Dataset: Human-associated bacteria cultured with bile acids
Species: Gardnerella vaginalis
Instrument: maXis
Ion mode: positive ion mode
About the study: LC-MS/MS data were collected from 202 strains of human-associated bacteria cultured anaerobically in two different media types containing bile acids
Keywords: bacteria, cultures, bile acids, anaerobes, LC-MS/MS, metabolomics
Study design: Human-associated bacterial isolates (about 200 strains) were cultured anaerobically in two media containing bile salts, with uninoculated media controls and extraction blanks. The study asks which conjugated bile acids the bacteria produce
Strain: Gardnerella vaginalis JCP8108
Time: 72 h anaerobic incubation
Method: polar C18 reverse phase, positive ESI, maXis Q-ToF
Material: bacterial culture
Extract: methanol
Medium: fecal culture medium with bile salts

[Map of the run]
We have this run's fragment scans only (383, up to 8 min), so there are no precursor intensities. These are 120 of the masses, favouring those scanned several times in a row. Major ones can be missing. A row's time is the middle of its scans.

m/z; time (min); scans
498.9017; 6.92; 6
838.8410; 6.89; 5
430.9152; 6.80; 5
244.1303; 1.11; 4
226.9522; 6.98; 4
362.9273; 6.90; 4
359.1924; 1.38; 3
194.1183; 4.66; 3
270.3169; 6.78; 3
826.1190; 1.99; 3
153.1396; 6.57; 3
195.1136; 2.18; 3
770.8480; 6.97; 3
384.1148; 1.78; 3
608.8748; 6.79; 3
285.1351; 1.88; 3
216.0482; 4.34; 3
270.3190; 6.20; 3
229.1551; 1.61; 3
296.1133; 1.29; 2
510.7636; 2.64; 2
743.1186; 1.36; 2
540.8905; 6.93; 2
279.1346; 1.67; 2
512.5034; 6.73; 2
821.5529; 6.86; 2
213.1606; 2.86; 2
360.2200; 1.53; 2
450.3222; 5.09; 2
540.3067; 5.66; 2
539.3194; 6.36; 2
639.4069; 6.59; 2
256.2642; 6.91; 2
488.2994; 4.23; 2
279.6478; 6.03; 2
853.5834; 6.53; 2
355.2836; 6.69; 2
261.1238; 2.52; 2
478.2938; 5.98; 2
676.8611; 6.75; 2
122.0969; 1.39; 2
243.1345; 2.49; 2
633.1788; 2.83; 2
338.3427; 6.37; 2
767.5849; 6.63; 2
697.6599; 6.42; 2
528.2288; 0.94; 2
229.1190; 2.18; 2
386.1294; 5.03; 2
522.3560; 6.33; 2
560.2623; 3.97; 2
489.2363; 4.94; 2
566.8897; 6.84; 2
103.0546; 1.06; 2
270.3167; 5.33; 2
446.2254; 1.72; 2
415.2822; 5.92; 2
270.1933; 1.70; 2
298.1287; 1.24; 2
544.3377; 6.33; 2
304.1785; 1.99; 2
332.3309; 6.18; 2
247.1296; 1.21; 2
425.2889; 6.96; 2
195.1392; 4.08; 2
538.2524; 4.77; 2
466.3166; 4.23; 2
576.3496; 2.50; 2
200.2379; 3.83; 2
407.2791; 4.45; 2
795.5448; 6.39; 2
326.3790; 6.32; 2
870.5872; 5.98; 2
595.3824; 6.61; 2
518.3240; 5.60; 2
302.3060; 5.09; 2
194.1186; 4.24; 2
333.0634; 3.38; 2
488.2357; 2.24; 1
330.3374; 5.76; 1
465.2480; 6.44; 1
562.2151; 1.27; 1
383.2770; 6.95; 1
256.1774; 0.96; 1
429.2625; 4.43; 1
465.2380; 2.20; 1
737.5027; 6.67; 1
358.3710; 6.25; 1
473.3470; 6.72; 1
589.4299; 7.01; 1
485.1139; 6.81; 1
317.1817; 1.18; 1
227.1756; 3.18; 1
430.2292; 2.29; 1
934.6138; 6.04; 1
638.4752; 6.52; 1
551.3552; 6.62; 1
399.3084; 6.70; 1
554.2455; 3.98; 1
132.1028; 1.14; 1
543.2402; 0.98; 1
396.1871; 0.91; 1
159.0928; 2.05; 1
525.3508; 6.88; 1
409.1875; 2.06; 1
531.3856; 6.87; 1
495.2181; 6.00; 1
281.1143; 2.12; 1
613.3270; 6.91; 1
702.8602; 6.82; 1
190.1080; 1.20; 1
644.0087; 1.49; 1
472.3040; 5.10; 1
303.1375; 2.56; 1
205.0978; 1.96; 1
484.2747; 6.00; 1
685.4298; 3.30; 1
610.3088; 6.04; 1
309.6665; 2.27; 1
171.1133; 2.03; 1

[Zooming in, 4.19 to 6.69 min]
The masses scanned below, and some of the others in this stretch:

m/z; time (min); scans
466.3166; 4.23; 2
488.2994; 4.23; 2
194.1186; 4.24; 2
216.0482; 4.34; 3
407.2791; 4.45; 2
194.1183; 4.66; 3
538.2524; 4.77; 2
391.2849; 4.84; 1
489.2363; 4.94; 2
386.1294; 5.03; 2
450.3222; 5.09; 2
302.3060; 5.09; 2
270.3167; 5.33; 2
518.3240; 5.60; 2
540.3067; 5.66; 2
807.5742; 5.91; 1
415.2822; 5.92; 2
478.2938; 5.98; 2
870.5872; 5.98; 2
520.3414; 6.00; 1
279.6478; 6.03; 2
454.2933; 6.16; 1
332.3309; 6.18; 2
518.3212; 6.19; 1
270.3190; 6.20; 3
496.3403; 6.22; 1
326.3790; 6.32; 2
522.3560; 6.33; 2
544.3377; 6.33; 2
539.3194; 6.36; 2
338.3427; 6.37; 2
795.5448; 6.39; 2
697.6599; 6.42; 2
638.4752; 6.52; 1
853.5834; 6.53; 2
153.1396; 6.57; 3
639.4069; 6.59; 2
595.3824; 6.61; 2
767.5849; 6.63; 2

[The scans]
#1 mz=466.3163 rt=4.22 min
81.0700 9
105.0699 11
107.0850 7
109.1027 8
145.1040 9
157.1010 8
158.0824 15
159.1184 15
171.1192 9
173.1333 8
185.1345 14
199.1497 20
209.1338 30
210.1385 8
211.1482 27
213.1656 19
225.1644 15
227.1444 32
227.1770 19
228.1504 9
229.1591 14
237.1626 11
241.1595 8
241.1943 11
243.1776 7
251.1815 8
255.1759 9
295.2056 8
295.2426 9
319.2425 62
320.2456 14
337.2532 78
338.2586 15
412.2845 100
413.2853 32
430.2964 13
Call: [M+H]+ of C26H43NO6. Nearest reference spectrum glycocholic acid, CC(CCC(O)=NCC(=O)O)C1CCC2C3C(O)CC4CC(O)CCC4(C)C3CC(O)C12C; the fit is partial, so an isomer is as likely. Compound class: Lipids and lipid-like molecules / Steroids and steroid derivatives.
Fragment ions: m/z 81.0700 C6H9+; m/z 105.0699 C8H9+; m/z 107.0850 C8H11+; m/z 157.1010 C12H13+; m/z 158.0824 C7H12NO3+; m/z 173.1333 C13H17+; m/z 199.1497 C15H19+; m/z 209.1338 C16H17+; m/z 211.1482 C16H19+; m/z 213.1656 C16H21+; m/z 225.1644 C17H21+; m/z 227.1444 C16H19O+; m/z 241.1595 C17H21O+; m/z 241.1943 C18H25+; m/z 255.1759 C18H23O+; m/z 319.2425 C24H31+; m/z 337.2532 C24H33O+; m/z 412.2845 C26H38NO3+ loss of 3 H2O; m/z 430.2964 C26H40NO4+ loss of 2 H2O

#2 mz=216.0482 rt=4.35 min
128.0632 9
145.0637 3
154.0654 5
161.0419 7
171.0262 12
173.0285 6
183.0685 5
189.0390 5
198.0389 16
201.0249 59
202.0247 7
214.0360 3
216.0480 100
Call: Ion C12H10NOS+, likely [M+H]+ of C12H9NOS; structure open.
Fragment ions: m/z 128.0632 C10H8+•; m/z 154.0654 C11H8N+ loss of CH2OS; m/z 161.0419 C10H9S+ loss of C2HNO; m/z 171.0262 C11H7S+ loss of CH3NO; m/z 198.0389 C12H8NS+ loss of H2O; m/z 201.0249 C11H7NOS+•; m/z 216.0480 precursor

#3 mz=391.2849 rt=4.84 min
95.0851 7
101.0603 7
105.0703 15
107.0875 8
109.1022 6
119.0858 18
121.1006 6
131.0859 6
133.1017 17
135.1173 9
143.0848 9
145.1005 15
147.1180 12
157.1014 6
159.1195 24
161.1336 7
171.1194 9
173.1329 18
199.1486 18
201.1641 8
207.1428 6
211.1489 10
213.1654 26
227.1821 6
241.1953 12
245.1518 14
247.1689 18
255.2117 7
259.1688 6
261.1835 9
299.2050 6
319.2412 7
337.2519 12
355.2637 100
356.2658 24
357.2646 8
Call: Level 2: cholic acid | C24H40O5 | [M+H-H2O]+ | CC(CCC(=O)O)C1CCC2C3C(O)CC4CC(O)CCC4(C)C3CC(O)C12C Alternative with the same formula: CC(CCC(=O)O)C1CCC2(O)C3C(O)CC4CC(O)CCC4(C)C3CCC12C. Belongs to Lipids and lipid-like molecules > Steroids and steroid derivatives.
Fragment ions: m/z 95.0851 C7H11+; m/z 105.0703 C8H9+; m/z 109.1022 C8H13+; m/z 119.0858 C9H11+; m/z 121.1006 C9H13+; m/z 131.0859 C10H11+; m/z 133.1017 C10H13+; m/z 135.1173 C10H15+; m/z 145.1005 C11H13+; m/z 147.1180 C11H15+; m/z 157.1014 C12H13+; m/z 161.1336 C12H17+; m/z 173.1329 C13H17+; m/z 199.1486 C15H19+; m/z 201.1641 C15H21+; m/z 211.1489 C16H19+; m/z 213.1654 C16H21+; m/z 241.1953 C18H25+; m/z 247.1689 C16H23O2+; m/z 255.2117 C19H27+; m/z 259.1688 C17H23O2+; m/z 319.2412 C24H31+; m/z 337.2519 C24H33O+ loss of 3 H2O; m/z 355.2637 C24H35O2+ loss of 2 H2O

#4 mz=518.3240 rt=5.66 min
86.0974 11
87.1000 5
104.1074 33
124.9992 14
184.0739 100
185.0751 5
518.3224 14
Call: [M+H]+ of LPC 18:3, C26H48NO7P (rule-based lipid annotation).
Fragment ions: m/z 86.0974 C5H12N+; m/z 104.1074 C5H14NO+; m/z 124.9992 C2H6O4P+; m/z 184.0739 C5H15NO4P+; m/z 518.3224 precursor

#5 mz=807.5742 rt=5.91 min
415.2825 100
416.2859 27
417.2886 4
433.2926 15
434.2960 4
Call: Composition C48H80NaO8+; not identified further. Class: Steroids and steroid derivatives.

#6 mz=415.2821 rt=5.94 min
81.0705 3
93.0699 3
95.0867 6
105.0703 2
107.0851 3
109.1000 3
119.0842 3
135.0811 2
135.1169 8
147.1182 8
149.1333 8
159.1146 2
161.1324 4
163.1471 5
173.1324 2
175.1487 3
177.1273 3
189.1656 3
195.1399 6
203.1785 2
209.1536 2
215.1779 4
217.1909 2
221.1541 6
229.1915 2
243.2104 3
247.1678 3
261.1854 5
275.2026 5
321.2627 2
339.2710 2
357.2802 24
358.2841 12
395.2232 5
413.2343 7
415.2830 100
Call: Tentative: ChenoDeoxyCholic acid (C24H40O4, [M+Na]+), CC(CCC(=O)O)C1CCC2C3C(O)CC4CC(O)CCC4(C)C3CCC12C, or a close isomer. The spectrum does not separate it from Isodeoxycholic acid (CC(CCC(=O)O)C1CCC2C3C(O)CC4CCCCC4(C)C3CC(O)C12C). Compound class: Lipids and lipid-like molecules > Steroids and steroid derivatives.
Fragment ions: m/z 95.0867 C7H11+; m/z 105.0703 C8H9+; m/z 107.0851 C8H11+; m/z 135.1169 C10H15+; m/z 147.1182 C11H15+; m/z 149.1333 C11H17+; m/z 161.1324 C12H17+; m/z 173.1324 C13H17+; m/z 175.1487 C13H19+; m/z 209.1536 C13H21O2+; m/z 221.1541 C14H21O2+; m/z 247.1678 C14H24NaO2+; m/z 261.1854 C17H25O2+; m/z 275.2026 C18H27O2+; m/z 357.2802 C24H37O2+; m/z 415.2830 precursor

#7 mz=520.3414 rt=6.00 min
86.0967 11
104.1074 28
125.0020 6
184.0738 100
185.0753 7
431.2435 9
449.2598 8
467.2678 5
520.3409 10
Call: [M+H]+ of LPC 18:2, C26H50NO7P (rule-based lipid annotation).
Fragment ions: m/z 86.0967 C5H12N+; m/z 104.1074 C5H14NO+; m/z 184.0738 C5H15NO4P+; m/z 520.3409 precursor

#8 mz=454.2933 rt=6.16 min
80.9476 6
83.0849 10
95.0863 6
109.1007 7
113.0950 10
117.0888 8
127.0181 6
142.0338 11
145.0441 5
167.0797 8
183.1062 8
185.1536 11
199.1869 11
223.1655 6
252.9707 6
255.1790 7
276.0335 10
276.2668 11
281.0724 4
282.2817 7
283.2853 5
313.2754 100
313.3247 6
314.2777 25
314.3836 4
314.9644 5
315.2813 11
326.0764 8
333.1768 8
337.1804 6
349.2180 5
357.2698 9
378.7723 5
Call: Fragments are those of a lysophosphatidylethanolamine. Mass fits LPE 16:0, C21H44NO7P, as [M+H]+.
Fragment ions: m/z 83.0849 C6H11+; m/z 95.0863 C7H11+; m/z 109.1007 C8H13+; m/z 185.1536 C11H21O2+; m/z 282.2817 C18H36NO+; m/z 313.2754 C19H37O3+

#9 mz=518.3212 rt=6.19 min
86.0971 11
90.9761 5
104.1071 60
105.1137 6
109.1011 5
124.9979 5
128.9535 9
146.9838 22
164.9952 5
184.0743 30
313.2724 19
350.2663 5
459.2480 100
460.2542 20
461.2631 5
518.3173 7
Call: Tentative: LPC 16:0 (C24H50NO7P, [M+Na]+). Belongs to lysophosphatidylcholine.
Fragment ions: m/z 86.0971 C5H12N+; m/z 104.1071 C5H14NO+; m/z 146.9838 C4H4O4P+; m/z 313.2724 C19H37O3+; m/z 459.2480 C21H41NaO7P+ loss of C3H9N; m/z 518.3173 precursor

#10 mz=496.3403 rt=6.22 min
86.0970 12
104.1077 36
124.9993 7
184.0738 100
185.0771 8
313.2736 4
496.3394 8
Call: Elutes with scan 9, and together they fit one molecule, C24H50NO7P, as [M+Na]+ there and [M+H]+ here. [M+H]+ of LPC 16:0, C24H50NO7P (rule-based lipid annotation). Branching and the place of the chain on the backbone are not determined.
Fragment ions: m/z 86.0970 C5H12N+; m/z 104.1077 C5H14NO+; m/z 124.9993 C2H6O4P+; m/z 184.0738 C5H15NO4P+; m/z 313.2736 C19H37O3+; m/z 496.3394 precursor

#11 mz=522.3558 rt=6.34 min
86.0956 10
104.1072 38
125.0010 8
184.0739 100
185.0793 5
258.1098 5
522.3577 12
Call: Fragments are those of a lysophosphatidylcholine. Mass fits LPC 18:1, C26H52NO7P, as [M+H]+.
Fragment ions: m/z 86.0956 C5H12N+; m/z 104.1072 C5H14NO+; m/z 125.0010 C2H6O4P+; m/z 184.0739 C5H15NO4P+; m/z 258.1098 C8H21NO6P+; m/z 522.3577 precursor

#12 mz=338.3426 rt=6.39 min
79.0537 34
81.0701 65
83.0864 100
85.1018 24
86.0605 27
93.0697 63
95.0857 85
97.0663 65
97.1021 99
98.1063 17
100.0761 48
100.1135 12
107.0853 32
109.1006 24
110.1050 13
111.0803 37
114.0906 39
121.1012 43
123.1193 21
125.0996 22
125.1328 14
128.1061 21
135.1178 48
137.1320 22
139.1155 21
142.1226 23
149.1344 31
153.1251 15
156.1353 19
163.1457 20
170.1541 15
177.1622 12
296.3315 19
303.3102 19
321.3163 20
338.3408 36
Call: Ion C22H44NO+, likely [M+H]+ of C22H43NO; structure open. Class: Fatty Acyls.
Fragment ions: m/z 79.0537 C6H7+; m/z 81.0701 C6H9+; m/z 83.0864 C6H11+; m/z 85.1018 C6H13+; m/z 86.0605 C4H8NO+; m/z 93.0697 C7H9+; m/z 95.0857 C7H11+; m/z 97.1021 C7H13+; m/z 100.0761 C5H10NO+; m/z 107.0853 C8H11+; m/z 109.1006 C8H13+; m/z 111.0803 C7H11O+; m/z 114.0906 C6H12NO+; m/z 121.1012 C9H13+; m/z 125.1328 C9H17+; m/z 135.1178 C10H15+; m/z 137.1320 C10H17+; m/z 142.1226 C8H16NO+; m/z 170.1541 C10H20NO+; m/z 296.3315 C20H42N+ loss of C2H2O; m/z 321.3163 C22H41O+ loss of NH3; m/z 338.3408 precursor

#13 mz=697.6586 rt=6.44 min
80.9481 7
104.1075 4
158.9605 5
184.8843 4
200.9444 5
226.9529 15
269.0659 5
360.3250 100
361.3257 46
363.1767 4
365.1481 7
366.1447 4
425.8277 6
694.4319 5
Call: Elutes with scan 12, and the two masses fit one molecule, C22H43NO, as [M+H]+ there and [2M+Na]+ here. So this ion is probably C44H86N2NaO2+.
Fragment ions: m/z 104.1075 C5H14NO+

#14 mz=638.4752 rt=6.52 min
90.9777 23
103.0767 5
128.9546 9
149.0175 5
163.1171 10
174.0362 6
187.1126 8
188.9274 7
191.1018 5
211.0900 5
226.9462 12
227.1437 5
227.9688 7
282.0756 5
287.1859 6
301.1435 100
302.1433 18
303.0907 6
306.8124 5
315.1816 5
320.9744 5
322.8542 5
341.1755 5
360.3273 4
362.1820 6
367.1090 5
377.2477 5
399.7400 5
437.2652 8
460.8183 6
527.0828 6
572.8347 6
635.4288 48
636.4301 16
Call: Best ion formula, uncertain: C33H69NO8P+. A better scan would help confirm this.

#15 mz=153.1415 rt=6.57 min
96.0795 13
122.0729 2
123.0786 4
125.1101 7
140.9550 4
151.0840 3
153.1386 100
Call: Best ion formula, uncertain: C9H17N2+.

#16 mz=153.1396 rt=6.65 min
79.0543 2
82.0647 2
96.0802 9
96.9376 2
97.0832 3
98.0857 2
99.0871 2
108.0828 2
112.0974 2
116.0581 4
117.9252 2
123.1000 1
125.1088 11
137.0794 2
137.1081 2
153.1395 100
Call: Composition C9H17N2+; not identified further.

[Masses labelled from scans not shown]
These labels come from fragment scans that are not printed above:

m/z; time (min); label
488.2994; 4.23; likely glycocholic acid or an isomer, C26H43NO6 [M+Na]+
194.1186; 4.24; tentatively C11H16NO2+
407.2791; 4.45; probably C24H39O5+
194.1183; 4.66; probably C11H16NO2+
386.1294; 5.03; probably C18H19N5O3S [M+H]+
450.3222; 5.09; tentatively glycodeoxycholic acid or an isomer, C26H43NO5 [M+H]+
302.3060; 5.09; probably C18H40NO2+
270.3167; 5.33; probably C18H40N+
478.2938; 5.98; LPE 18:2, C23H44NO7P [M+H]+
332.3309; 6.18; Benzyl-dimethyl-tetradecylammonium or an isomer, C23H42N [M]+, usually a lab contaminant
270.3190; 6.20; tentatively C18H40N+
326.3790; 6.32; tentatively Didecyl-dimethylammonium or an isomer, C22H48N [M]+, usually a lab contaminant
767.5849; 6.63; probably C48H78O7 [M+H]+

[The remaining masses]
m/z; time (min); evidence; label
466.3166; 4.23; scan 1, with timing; probably [M+H]+ of the molecule that gives 488.2994 (likely glycocholic acid or an isomer)
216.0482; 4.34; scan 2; probably C12H9NOS [M+H]+
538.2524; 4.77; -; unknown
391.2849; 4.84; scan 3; putatively cholic acid or an isomer, C24H40O5 [M+H-H2O]+
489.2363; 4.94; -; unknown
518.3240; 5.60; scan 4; LPC 18:3, C26H48NO7P [M+H]+
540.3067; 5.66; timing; probably [M+Na]+ of the molecule that gives 518.3240 (LPC 18:3)
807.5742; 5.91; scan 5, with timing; probably [2M+Na]+ of the molecule that gives 415.2822 (tentatively ChenoDeoxyCholic acid or an isomer)
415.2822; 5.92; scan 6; tentatively ChenoDeoxyCholic acid or an isomer, C24H40O4 [M+Na]+
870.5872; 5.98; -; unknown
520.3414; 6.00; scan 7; LPC 18:2, C26H50NO7P [M+H]+
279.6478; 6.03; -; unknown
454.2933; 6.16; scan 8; LPE 16:0, C21H44NO7P [M+H]+
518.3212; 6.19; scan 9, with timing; probably [M+Na]+ of the molecule that gives 496.3403 (LPC 16:0)
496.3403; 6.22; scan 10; LPC 16:0, C24H50NO7P [M+H]+
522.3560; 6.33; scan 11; LPC 18:1, C26H52NO7P [M+H]+
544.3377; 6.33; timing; probably [M+Na]+ of the molecule that gives 522.3560 (LPC 18:1)
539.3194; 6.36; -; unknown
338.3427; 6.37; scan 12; probably C22H43NO [M+H]+
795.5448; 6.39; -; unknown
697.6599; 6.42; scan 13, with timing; probably [2M+Na]+ of the molecule that gives 338.3427 (C22H43NO)
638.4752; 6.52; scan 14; tentatively C33H69NO8P+
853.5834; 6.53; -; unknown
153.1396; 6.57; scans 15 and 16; tentatively C9H17N2+
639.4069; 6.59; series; likely an ethoxylated polymer, one of a series with steps of C2H4O
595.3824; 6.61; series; likely an ethoxylated polymer, one of a series with steps of C2H4O

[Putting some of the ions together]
- At 4.23 min, 2 masses probably come from one molecule, likely glycocholic acid or an isomer (C26H43NO6): 488.2994 [M+Na]+ and 466.3166 [M+H]+.
- At 5.60 min, 2 masses probably come from one molecule, LPC 18:3 (C26H48NO7P): 518.3240 [M+H]+ and 540.3067 [M+Na]+.
- At 5.92 min, 2 masses probably come from one molecule, tentatively ChenoDeoxyCholic acid or an isomer (C24H40O4): 415.2822 [M+Na]+ and 807.5742 [2M+Na]+.
- At 6.22 min, 2 masses probably come from one molecule, LPC 16:0 (C24H50NO7P): 496.3403 [M+H]+ and 518.3212 [M+Na]+.
- At 6.33 min, 2 masses probably come from one molecule, LPC 18:1 (C26H52NO7P): 522.3560 [M+H]+ and 544.3377 [M+Na]+.
- At 6.37 min, 2 masses probably come from one molecule, C22H43NO: 338.3427 [M+H]+ and 697.6599 [2M+Na]+.